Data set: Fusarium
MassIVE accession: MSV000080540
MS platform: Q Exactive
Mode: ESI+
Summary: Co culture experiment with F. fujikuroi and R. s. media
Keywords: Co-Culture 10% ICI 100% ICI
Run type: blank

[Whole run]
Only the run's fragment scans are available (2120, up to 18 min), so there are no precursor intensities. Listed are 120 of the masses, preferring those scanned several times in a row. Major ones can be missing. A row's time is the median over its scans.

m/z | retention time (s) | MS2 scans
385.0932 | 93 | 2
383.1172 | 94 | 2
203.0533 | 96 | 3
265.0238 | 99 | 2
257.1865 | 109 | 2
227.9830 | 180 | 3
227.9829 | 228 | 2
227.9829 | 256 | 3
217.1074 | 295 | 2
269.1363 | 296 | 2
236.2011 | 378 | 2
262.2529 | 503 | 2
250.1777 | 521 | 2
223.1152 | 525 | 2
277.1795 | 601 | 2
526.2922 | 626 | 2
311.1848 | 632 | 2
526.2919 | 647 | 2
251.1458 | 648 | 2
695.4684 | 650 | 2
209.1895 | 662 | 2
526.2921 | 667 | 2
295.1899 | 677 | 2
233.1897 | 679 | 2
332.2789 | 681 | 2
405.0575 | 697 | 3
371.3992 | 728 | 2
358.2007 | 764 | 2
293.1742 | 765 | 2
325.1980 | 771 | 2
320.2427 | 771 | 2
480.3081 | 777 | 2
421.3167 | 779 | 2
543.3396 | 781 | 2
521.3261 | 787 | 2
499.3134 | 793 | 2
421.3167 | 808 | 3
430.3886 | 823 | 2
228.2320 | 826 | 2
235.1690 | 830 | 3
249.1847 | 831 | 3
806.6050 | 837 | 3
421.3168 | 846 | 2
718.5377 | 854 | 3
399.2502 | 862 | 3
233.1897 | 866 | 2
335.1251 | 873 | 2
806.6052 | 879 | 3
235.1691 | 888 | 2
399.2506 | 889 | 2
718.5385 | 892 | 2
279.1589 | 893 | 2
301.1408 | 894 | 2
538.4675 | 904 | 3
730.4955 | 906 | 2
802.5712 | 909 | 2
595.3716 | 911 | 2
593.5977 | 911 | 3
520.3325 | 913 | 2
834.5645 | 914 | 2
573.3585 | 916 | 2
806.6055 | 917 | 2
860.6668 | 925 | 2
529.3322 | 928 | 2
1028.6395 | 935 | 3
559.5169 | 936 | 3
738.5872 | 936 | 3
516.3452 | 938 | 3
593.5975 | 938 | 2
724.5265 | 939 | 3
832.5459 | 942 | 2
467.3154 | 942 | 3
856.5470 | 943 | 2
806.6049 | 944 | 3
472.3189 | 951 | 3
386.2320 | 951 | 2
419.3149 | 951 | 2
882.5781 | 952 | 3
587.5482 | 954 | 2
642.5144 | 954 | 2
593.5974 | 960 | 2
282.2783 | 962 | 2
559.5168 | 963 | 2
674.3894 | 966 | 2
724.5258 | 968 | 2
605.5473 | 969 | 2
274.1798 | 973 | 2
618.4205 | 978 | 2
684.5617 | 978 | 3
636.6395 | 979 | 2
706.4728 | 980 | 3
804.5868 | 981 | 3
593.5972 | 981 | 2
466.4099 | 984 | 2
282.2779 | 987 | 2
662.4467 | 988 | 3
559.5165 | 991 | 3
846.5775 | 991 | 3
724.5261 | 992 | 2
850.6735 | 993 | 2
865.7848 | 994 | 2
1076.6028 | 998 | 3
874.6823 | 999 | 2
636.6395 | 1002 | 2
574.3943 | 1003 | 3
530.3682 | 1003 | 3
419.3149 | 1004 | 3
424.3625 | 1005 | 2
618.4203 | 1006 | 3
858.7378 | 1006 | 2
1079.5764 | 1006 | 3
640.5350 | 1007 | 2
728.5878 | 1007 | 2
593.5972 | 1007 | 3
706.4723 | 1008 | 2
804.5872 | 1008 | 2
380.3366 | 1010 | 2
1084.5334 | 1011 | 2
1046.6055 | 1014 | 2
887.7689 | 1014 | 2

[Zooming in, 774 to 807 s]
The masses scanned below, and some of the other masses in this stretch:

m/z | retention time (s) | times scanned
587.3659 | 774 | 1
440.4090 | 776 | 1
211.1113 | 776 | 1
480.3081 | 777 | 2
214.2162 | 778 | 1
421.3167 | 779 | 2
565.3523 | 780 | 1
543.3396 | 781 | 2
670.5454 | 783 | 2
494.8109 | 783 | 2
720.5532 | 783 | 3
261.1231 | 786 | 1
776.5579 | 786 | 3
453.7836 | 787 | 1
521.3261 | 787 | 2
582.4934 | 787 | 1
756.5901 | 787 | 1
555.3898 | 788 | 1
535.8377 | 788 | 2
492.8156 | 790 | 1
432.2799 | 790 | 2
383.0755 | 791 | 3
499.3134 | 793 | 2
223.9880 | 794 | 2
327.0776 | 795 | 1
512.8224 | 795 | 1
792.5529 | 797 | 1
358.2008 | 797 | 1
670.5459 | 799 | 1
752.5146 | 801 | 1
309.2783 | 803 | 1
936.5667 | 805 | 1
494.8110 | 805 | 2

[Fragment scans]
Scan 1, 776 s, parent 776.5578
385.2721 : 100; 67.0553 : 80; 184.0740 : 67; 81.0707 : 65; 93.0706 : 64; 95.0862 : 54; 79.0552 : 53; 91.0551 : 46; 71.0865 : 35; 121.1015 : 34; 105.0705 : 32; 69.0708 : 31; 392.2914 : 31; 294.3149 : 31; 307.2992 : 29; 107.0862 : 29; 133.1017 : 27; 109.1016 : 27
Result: Composition C45H79NO7P+; not identified further.
Annotated peaks: 392.2914 C24H40O4+•; 385.2721 C18H42O6P+; 307.2992 C21H39O+; 184.0740 C5H15NO4P+; 133.1017 C10H13+; 121.1015 C9H13+; 109.1016 C8H13+; 107.0862 C8H11+; 105.0705 C8H9+; 95.0862 C7H11+; 93.0706 C7H9+; 91.0551 C7H7+; 81.0707 C6H9+; 79.0552 C6H7+; 71.0865 C5H11+; 69.0708 C5H9+; 67.0553 C5H7+

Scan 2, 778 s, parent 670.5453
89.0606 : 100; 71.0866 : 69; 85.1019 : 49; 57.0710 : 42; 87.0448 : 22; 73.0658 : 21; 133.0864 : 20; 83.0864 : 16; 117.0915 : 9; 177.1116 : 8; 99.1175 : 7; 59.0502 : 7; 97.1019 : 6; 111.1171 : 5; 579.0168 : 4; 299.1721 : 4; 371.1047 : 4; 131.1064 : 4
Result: Ion C35H76NO10+, likely [M+NH4]+ of C35H72O10; structure open.
Annotated peaks: 299.1721 C12H27O8+; 117.0915 C6H13O2+; 111.1171 C8H15+; 99.1175 C7H15+; 97.1019 C7H13+; 87.0448 C4H7O2+; 85.1019 C6H13+; 83.0864 C6H11+; 73.0658 C4H9O+; 71.0866 C5H11+; 59.0502 C3H7O+; 57.0710 C4H9+
Ranked candidates for C35H72O10 [M+NH4]+: CCCCCCCCCCCCOCC(C)OCC(C)OCC(C)OCC(C)OCC(C)OCCOCCOCCOCCO: 0.07; CCCCCCCCCCCCOCCOCCOCCOCCOCCOCCOCCOCCOCCOCCCCC: 0.07; CCCCCCCCCCCCOCCOCCOCCOCCOC(C)COC(C)COC(C)COC(C)COC(C)CO: 0.05; CCCCCCCCCCCCOCCOCCOCCOCCOCCOCCOCCOCCOCCOCC(C)CC: 0.05; none of these: 0.76

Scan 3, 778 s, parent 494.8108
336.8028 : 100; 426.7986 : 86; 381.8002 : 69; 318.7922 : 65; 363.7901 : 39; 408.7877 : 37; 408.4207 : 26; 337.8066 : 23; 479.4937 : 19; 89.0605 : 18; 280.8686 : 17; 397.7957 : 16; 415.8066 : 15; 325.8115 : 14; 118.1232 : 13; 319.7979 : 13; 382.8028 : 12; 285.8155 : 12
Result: Likely inorganic or metal-containing ion.

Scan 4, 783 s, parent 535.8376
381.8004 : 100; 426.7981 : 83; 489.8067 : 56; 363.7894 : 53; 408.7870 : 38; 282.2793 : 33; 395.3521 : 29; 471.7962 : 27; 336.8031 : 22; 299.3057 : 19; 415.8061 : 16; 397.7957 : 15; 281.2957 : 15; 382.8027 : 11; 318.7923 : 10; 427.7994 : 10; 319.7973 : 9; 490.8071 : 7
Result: Likely inorganic or metal-containing ion.

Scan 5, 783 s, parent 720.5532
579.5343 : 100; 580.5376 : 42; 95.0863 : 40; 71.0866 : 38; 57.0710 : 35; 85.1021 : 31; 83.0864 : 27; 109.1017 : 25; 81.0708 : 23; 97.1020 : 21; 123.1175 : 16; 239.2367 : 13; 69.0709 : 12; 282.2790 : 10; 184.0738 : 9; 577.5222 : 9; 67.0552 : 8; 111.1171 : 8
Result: Composition C39H79NO8P+; not identified further.
Annotated peaks: 579.5343 C37H71O4+; 577.5222 C37H69O4+; 282.2790 C18H36NO+; 239.2367 C16H31O+; 184.0738 C5H15NO4P+; 123.1175 C9H15+; 111.1171 C8H15+; 109.1017 C8H13+; 97.1020 C7H13+; 95.0863 C7H11+; 85.1021 C6H13+; 83.0864 C6H11+; 81.0708 C6H9+; 71.0866 C5H11+; 69.0709 C5H9+; 67.0552 C5H7+; 57.0710 C4H9+

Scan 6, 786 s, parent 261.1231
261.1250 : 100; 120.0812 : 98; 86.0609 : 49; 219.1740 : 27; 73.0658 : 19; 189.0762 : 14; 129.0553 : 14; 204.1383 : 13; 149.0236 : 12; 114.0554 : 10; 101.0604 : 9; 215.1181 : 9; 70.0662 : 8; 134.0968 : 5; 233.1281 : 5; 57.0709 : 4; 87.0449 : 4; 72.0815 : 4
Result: Tentatively cyclo(Phe-4-Hyp), O=C1C(Cc2ccccc2)N=C(O)C2CC(O)CN12 or a related isomer (C14H16N2O3, [M+H]+). Likely class: Carboxylic acids and derivatives.
Annotated peaks: 261.1250 precursor; 233.1281 C13H17N2O2+; 215.1181 C13H15N2O+; 149.0236 C8H5O3+; 134.0968 C9H12N+; 129.0553 C6H9O3+; 120.0812 C8H10N+; 114.0554 C5H8NO2+; 101.0604 C5H9O2+; 87.0449 C4H7O2+; 86.0609 C4H8NO+; 73.0658 C4H9O+; 72.0815 C4H10N+; 70.0662 C4H8N+; 57.0709 C4H9+
Ranked candidates for C14H16N2O3 [M+H]+: cyclo(Phe-4-Hyp), O=C1C(Cc2ccccc2)N=C(O)C2CC(O)CN12: 0.17; cyclo(-L-Phe-D-6-Hyp), O=C1C(Cc2ccccc2)N=C(O)C2(O)CCCN12: 0.07; none of these: 0.76

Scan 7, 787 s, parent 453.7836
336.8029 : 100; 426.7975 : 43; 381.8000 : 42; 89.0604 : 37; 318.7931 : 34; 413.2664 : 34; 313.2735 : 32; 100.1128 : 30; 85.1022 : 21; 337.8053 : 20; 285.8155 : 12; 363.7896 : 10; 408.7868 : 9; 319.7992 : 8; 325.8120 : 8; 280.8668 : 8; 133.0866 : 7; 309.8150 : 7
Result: By mass alone: 133.0866 C6H13O3+, 100.1128 C6H14N+, 89.0604 C4H9O2+, 85.1022 C6H13+. Possible markers: 89.0604 (polyethylene glycol unit).

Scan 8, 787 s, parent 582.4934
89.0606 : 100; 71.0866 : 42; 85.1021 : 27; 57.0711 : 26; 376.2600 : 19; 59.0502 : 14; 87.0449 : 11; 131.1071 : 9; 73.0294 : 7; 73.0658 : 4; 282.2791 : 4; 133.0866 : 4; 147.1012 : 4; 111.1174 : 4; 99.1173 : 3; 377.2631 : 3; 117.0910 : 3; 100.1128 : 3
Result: Ion C31H68NO8+, likely [M+NH4]+ of C31H64O8; structure open.
Annotated peaks: 282.2791 C18H36NO+; 131.1071 C7H15O2+; 87.0449 C4H7O2+; 85.1021 C6H13+; 73.0658 C4H9O+; 73.0294 C3H5O2+; 71.0866 C5H11+; 59.0502 C3H7O+; 57.0711 C4H9+
Ranked candidates for C31H64O8 [M+NH4]+: CCCCCCCCCCCCOCC(C)OCC(C)OCC(C)OCC(C)OCC(C)OCCOCCO: 0.09; CCCCCCCCCCCCCOCC(C)OCC(C)OCC(C)OCC(C)OCCOCCOCCO: 0.04; none of these: 0.87

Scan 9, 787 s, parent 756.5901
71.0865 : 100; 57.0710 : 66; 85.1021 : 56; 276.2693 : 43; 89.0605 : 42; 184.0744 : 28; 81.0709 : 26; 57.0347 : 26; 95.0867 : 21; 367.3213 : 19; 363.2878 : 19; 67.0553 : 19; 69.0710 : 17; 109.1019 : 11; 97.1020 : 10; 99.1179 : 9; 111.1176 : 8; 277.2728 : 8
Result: Ion C43H83NO7P+, likely [M+H]+ of C43H82NO7P; structure open.
Annotated peaks: 367.3213 C23H43O3+; 276.2693 C19H34N+; 184.0744 C5H15NO4P+; 111.1176 C8H15+; 109.1019 C8H13+; 99.1179 C7H15+; 97.1020 C7H13+; 95.0867 C7H11+; 85.1021 C6H13+; 81.0709 C6H9+; 71.0865 C5H11+; 69.0710 C5H9+; 67.0553 C5H7+; 57.0710 C4H9+; 57.0347 C3H5O+

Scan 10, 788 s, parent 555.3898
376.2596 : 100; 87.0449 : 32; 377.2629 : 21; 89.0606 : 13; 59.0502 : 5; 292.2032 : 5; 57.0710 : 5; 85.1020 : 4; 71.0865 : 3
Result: By mass alone: 89.0606 C4H9O2+, 87.0449 C4H7O2+, 59.0502 C3H7O+.

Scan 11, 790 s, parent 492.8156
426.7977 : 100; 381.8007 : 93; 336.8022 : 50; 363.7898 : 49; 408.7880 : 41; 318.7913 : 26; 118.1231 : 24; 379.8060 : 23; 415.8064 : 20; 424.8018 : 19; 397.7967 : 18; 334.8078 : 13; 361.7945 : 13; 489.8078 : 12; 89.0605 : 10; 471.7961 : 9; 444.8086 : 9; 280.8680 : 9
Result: Likely inorganic or metal-containing ion.

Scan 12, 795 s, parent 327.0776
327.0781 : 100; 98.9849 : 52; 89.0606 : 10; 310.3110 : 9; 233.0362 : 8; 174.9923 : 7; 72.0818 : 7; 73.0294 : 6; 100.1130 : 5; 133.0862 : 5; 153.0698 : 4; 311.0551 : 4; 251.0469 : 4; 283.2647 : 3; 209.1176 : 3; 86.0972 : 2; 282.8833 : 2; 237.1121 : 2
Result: By mass alone: 100.1130 C6H14N+, 89.0606 C4H9O2+, 73.0294 C3H5O2+, 72.0818 C4H10N+. Possible markers: 89.0606 (polyethylene glycol unit).

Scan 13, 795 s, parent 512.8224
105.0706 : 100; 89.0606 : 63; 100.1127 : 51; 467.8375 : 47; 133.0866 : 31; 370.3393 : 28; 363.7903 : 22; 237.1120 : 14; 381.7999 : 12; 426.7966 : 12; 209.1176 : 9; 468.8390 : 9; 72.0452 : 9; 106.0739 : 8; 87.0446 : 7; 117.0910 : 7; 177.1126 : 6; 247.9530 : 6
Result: By mass alone: 133.0866 C6H13O3+, 105.0706 C8H9+, 100.1127 C6H14N+, 89.0606 C4H9O2+, 87.0446 C4H7O2+, 72.0452 C3H6NO+. Possible markers: 133.0866 (polyethylene glycol unit), 89.0606 (polyethylene glycol unit).

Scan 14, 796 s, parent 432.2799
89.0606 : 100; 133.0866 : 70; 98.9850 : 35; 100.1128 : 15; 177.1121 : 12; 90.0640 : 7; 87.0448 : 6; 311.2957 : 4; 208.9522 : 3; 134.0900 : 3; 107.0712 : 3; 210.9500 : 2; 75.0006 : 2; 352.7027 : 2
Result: Tentatively Nonaethylene glycol, OCCOCCOCCOCCOCCOCCOCCOCCOCCO (C18H38O10, [M+NH4]+).
Annotated peaks: 177.1121 C8H17O4+; 133.0866 C6H13O3+; 89.0606 C4H9O2+; 87.0448 C4H7O2+
Ranked candidates for C18H38O10 [M+NH4]+: Nonaethylene glycol, OCCOCCOCCOCCOCCOCCOCCOCCOCCO: 0.53; none of these: 0.47

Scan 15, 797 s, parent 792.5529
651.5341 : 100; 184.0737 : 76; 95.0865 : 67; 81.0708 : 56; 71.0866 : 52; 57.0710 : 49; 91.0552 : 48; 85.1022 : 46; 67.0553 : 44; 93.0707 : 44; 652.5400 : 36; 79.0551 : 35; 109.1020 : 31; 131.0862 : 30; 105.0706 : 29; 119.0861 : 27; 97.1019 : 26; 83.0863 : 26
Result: Composition C45H79NO8P+; not identified further. Likely class: Glycerophospholipids.
Annotated peaks: 184.0737 C5H15NO4P+; 131.0862 C10H11+; 119.0861 C9H11+; 109.1020 C8H13+; 105.0706 C8H9+; 97.1019 C7H13+; 95.0865 C7H11+; 93.0707 C7H9+; 91.0552 C7H7+; 85.1022 C6H13+; 83.0863 C6H11+; 81.0708 C6H9+; 79.0551 C6H7+; 71.0866 C5H11+; 67.0553 C5H7+; 57.0710 C4H9+

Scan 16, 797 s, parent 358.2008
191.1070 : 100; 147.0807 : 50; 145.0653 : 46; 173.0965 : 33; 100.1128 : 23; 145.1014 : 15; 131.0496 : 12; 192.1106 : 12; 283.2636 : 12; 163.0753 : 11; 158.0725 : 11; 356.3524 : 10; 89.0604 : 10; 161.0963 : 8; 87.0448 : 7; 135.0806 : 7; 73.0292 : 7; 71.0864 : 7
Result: Composition C21H28NO4+; not identified further.
Annotated peaks: 191.1070 C12H15O2+; 173.0965 C12H13O+; 163.0753 C10H11O2+; 161.0963 C11H13O+; 158.0725 C11H10O+•; 147.0807 C10H11O+; 145.1014 C11H13+; 145.0653 C10H9O+; 135.0806 C9H11O+; 131.0496 C9H7O+; 87.0448 C4H7O2+; 73.0292 C3H5O2+; 71.0864 C5H11+

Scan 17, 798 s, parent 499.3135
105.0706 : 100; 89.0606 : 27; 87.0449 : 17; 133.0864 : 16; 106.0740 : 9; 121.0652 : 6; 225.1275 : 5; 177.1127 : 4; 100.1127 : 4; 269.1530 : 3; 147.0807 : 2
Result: By mass alone: 133.0864 C6H13O3+, 121.0652 C8H9O+, 105.0706 C8H9+, 89.0606 C4H9O2+, 87.0449 C4H7O2+. Possible markers: 133.0864 (polyethylene glycol unit), 89.0606 (polyethylene glycol unit). Candidate ion formulas, none certain: C22H48N2O8P+ 0.15.

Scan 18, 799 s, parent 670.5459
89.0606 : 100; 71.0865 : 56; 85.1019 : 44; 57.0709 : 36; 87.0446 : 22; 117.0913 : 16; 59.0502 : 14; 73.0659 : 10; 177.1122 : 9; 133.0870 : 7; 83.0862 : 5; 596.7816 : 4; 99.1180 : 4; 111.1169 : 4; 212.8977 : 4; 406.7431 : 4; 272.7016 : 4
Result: Tentatively CCCCCCCCCCCCOCC(C)OCC(C)OCC(C)OCC(C)OCC(C)OCCOCCOCCOCCO or a related isomer (C35H72O10, [M+NH4]+).
Annotated peaks: 117.0913 C6H13O2+; 99.1180 C7H15+; 87.0446 C4H7O2+; 85.1019 C6H13+; 83.0862 C6H11+; 73.0659 C4H9O+; 71.0865 C5H11+; 59.0502 C3H7O+; 57.0709 C4H9+
Ranked candidates for C35H72O10 [M+NH4]+: CCCCCCCCCCCCOCC(C)OCC(C)OCC(C)OCC(C)OCC(C)OCCOCCOCCOCCO: 0.29; none of these: 0.71

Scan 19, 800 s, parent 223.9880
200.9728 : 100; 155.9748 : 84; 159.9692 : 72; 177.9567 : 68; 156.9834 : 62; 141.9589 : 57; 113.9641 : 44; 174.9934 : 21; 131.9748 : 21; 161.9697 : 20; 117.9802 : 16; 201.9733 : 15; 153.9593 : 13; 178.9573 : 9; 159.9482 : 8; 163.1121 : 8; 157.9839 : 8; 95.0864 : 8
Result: Likely inorganic or metal-containing ion.

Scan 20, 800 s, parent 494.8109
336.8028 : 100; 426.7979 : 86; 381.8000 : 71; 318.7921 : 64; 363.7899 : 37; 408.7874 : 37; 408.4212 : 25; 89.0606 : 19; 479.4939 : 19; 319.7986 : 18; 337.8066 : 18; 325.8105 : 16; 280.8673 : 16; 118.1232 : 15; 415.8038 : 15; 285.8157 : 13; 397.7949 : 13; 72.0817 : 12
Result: Likely inorganic or metal-containing ion.

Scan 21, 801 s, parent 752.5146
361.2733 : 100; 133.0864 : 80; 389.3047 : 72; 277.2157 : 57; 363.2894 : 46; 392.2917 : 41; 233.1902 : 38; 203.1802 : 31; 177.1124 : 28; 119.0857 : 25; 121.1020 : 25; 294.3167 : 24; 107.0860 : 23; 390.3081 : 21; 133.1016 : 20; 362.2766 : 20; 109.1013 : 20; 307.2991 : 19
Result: Composition C38H74NO13+; not identified further. A better scan would help confirm this.
Annotated peaks: 392.2917 C24H40O4+•; 389.3047 C25H41O3+; 363.2894 C23H39O3+; 361.2733 C23H37O3+; 307.2991 C21H39O+; 294.3167 C20H40N+; 233.1902 C16H25O+; 203.1802 C15H23+; 177.1124 C8H17O4+; 133.1016 C10H13+; 133.0864 C6H13O3+; 121.1020 C9H13+; 119.0857 C9H11+; 109.1013 C8H13+; 107.0860 C8H11+

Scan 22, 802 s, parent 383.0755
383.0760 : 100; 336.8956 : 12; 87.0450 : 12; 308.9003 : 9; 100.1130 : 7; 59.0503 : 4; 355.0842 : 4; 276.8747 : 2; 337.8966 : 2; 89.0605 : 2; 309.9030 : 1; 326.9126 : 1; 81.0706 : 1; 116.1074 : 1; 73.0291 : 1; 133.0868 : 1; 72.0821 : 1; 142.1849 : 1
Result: By mass alone: 133.0868 C6H13O3+, 100.1130 C6H14N+, 89.0605 C4H9O2+, 87.0450 C4H7O2+, 81.0706 C6H9+, 73.0291 C3H5O2+. Possible markers: 89.0605 (polyethylene glycol unit).

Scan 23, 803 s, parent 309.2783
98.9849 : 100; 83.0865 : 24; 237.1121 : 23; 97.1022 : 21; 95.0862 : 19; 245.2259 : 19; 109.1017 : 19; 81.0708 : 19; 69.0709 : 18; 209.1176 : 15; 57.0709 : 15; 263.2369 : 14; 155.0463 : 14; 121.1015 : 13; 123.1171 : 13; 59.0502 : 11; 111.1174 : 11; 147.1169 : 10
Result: Composition C20H37O2+; not identified further.
Annotated peaks: 263.2369 C18H31O+; 147.1169 C11H15+; 123.1171 C9H15+; 121.1015 C9H13+; 111.1174 C8H15+; 109.1017 C8H13+; 97.1022 C7H13+; 95.0862 C7H11+; 83.0865 C6H11+; 81.0708 C6H9+; 69.0709 C5H9+; 59.0502 C3H7O+; 57.0709 C4H9+

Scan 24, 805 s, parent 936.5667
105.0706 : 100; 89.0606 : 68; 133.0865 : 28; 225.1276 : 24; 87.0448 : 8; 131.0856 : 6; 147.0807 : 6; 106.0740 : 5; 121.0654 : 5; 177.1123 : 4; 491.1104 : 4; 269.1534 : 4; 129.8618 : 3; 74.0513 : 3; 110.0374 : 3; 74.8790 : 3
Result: Best ion formula, uncertain: C50H82NO15+.
Annotated peaks: 225.1276 C16H17O+; 177.1123 C8H17O4+; 147.0807 C10H11O+; 133.0865 C6H13O3+; 131.0856 C10H11+; 121.0654 C8H9O+; 105.0706 C8H9+; 89.0606 C4H9O2+; 87.0448 C4H7O2+

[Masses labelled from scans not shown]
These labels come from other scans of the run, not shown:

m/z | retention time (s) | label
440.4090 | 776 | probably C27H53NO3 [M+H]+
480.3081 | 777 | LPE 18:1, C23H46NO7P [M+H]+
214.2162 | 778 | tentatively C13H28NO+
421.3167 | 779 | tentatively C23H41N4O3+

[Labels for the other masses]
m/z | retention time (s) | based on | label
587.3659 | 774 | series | probably a PEG-type polymer or detergent, in a series with steps of C2H4O
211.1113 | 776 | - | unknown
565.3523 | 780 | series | probably a PEG-type polymer or detergent, in a series with steps of C2H4O
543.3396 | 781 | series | probably a PEG-type polymer or detergent, in a series with steps of C2H4O
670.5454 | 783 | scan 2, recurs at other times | probably C35H72O10 [M+NH4]+ (perhaps background, or a peak's tail)
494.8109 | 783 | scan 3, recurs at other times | probably an inorganic or metal-containing ion (perhaps background, or a peak's tail)
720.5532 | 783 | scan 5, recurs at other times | C39H79NO8P+ (perhaps background, or a peak's tail)
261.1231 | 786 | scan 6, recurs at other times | tentatively cyclo(Phe-4-Hyp) or an isomer, C14H16N2O3 [M+H]+ (perhaps background, or a peak's tail)
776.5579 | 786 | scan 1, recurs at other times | C45H79NO7P+ (perhaps background, or a peak's tail)
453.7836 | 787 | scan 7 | unknown
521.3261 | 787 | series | probably a PEG-type polymer or detergent, in a series with steps of C2H4O
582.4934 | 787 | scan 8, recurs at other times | probably C31H64O8 [M+NH4]+ (perhaps background, or a peak's tail)
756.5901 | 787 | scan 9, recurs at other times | probably C43H82NO7P [M+H]+ (perhaps background, or a peak's tail)
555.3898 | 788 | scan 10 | unknown
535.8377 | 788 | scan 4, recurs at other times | probably an inorganic or metal-containing ion (perhaps background, or a peak's tail)
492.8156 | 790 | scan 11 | probably an inorganic or metal-containing ion
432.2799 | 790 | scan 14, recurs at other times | tentatively Nonaethylene glycol, C18H38O10 [M+NH4]+, usually a lab contaminant (perhaps background, or a peak's tail)
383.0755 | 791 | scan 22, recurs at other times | unknown (perhaps background, or a peak's tail)
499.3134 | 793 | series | probably a PEG-type polymer or detergent, in a series with steps of C2H4O
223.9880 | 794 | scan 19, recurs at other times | probably an inorganic or metal-containing ion (perhaps background, or a peak's tail)
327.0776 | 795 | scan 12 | unknown
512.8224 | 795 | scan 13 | unknown
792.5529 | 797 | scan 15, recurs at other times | C45H79NO8P+ (perhaps background, or a peak's tail)
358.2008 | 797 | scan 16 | C21H28NO4+
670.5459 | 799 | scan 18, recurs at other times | tentatively CCCCCCCCCCCCOCC(C)OCC(C)OCC(C)OCC(C)OCC(C)OCCOCCOCCOCCO or an isomer, C35H72O10 [M+NH4]+, usually a lab contaminant (perhaps background, or a peak's tail)
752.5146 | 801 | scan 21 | probably C38H74NO13+, in a PEG-type series, so probably a contaminant
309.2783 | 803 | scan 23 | C20H37O2+
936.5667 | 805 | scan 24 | tentatively C50H82NO15+, in a PEG-type series, so probably a contaminant
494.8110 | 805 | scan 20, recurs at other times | probably an inorganic or metal-containing ion (perhaps background, or a peak's tail)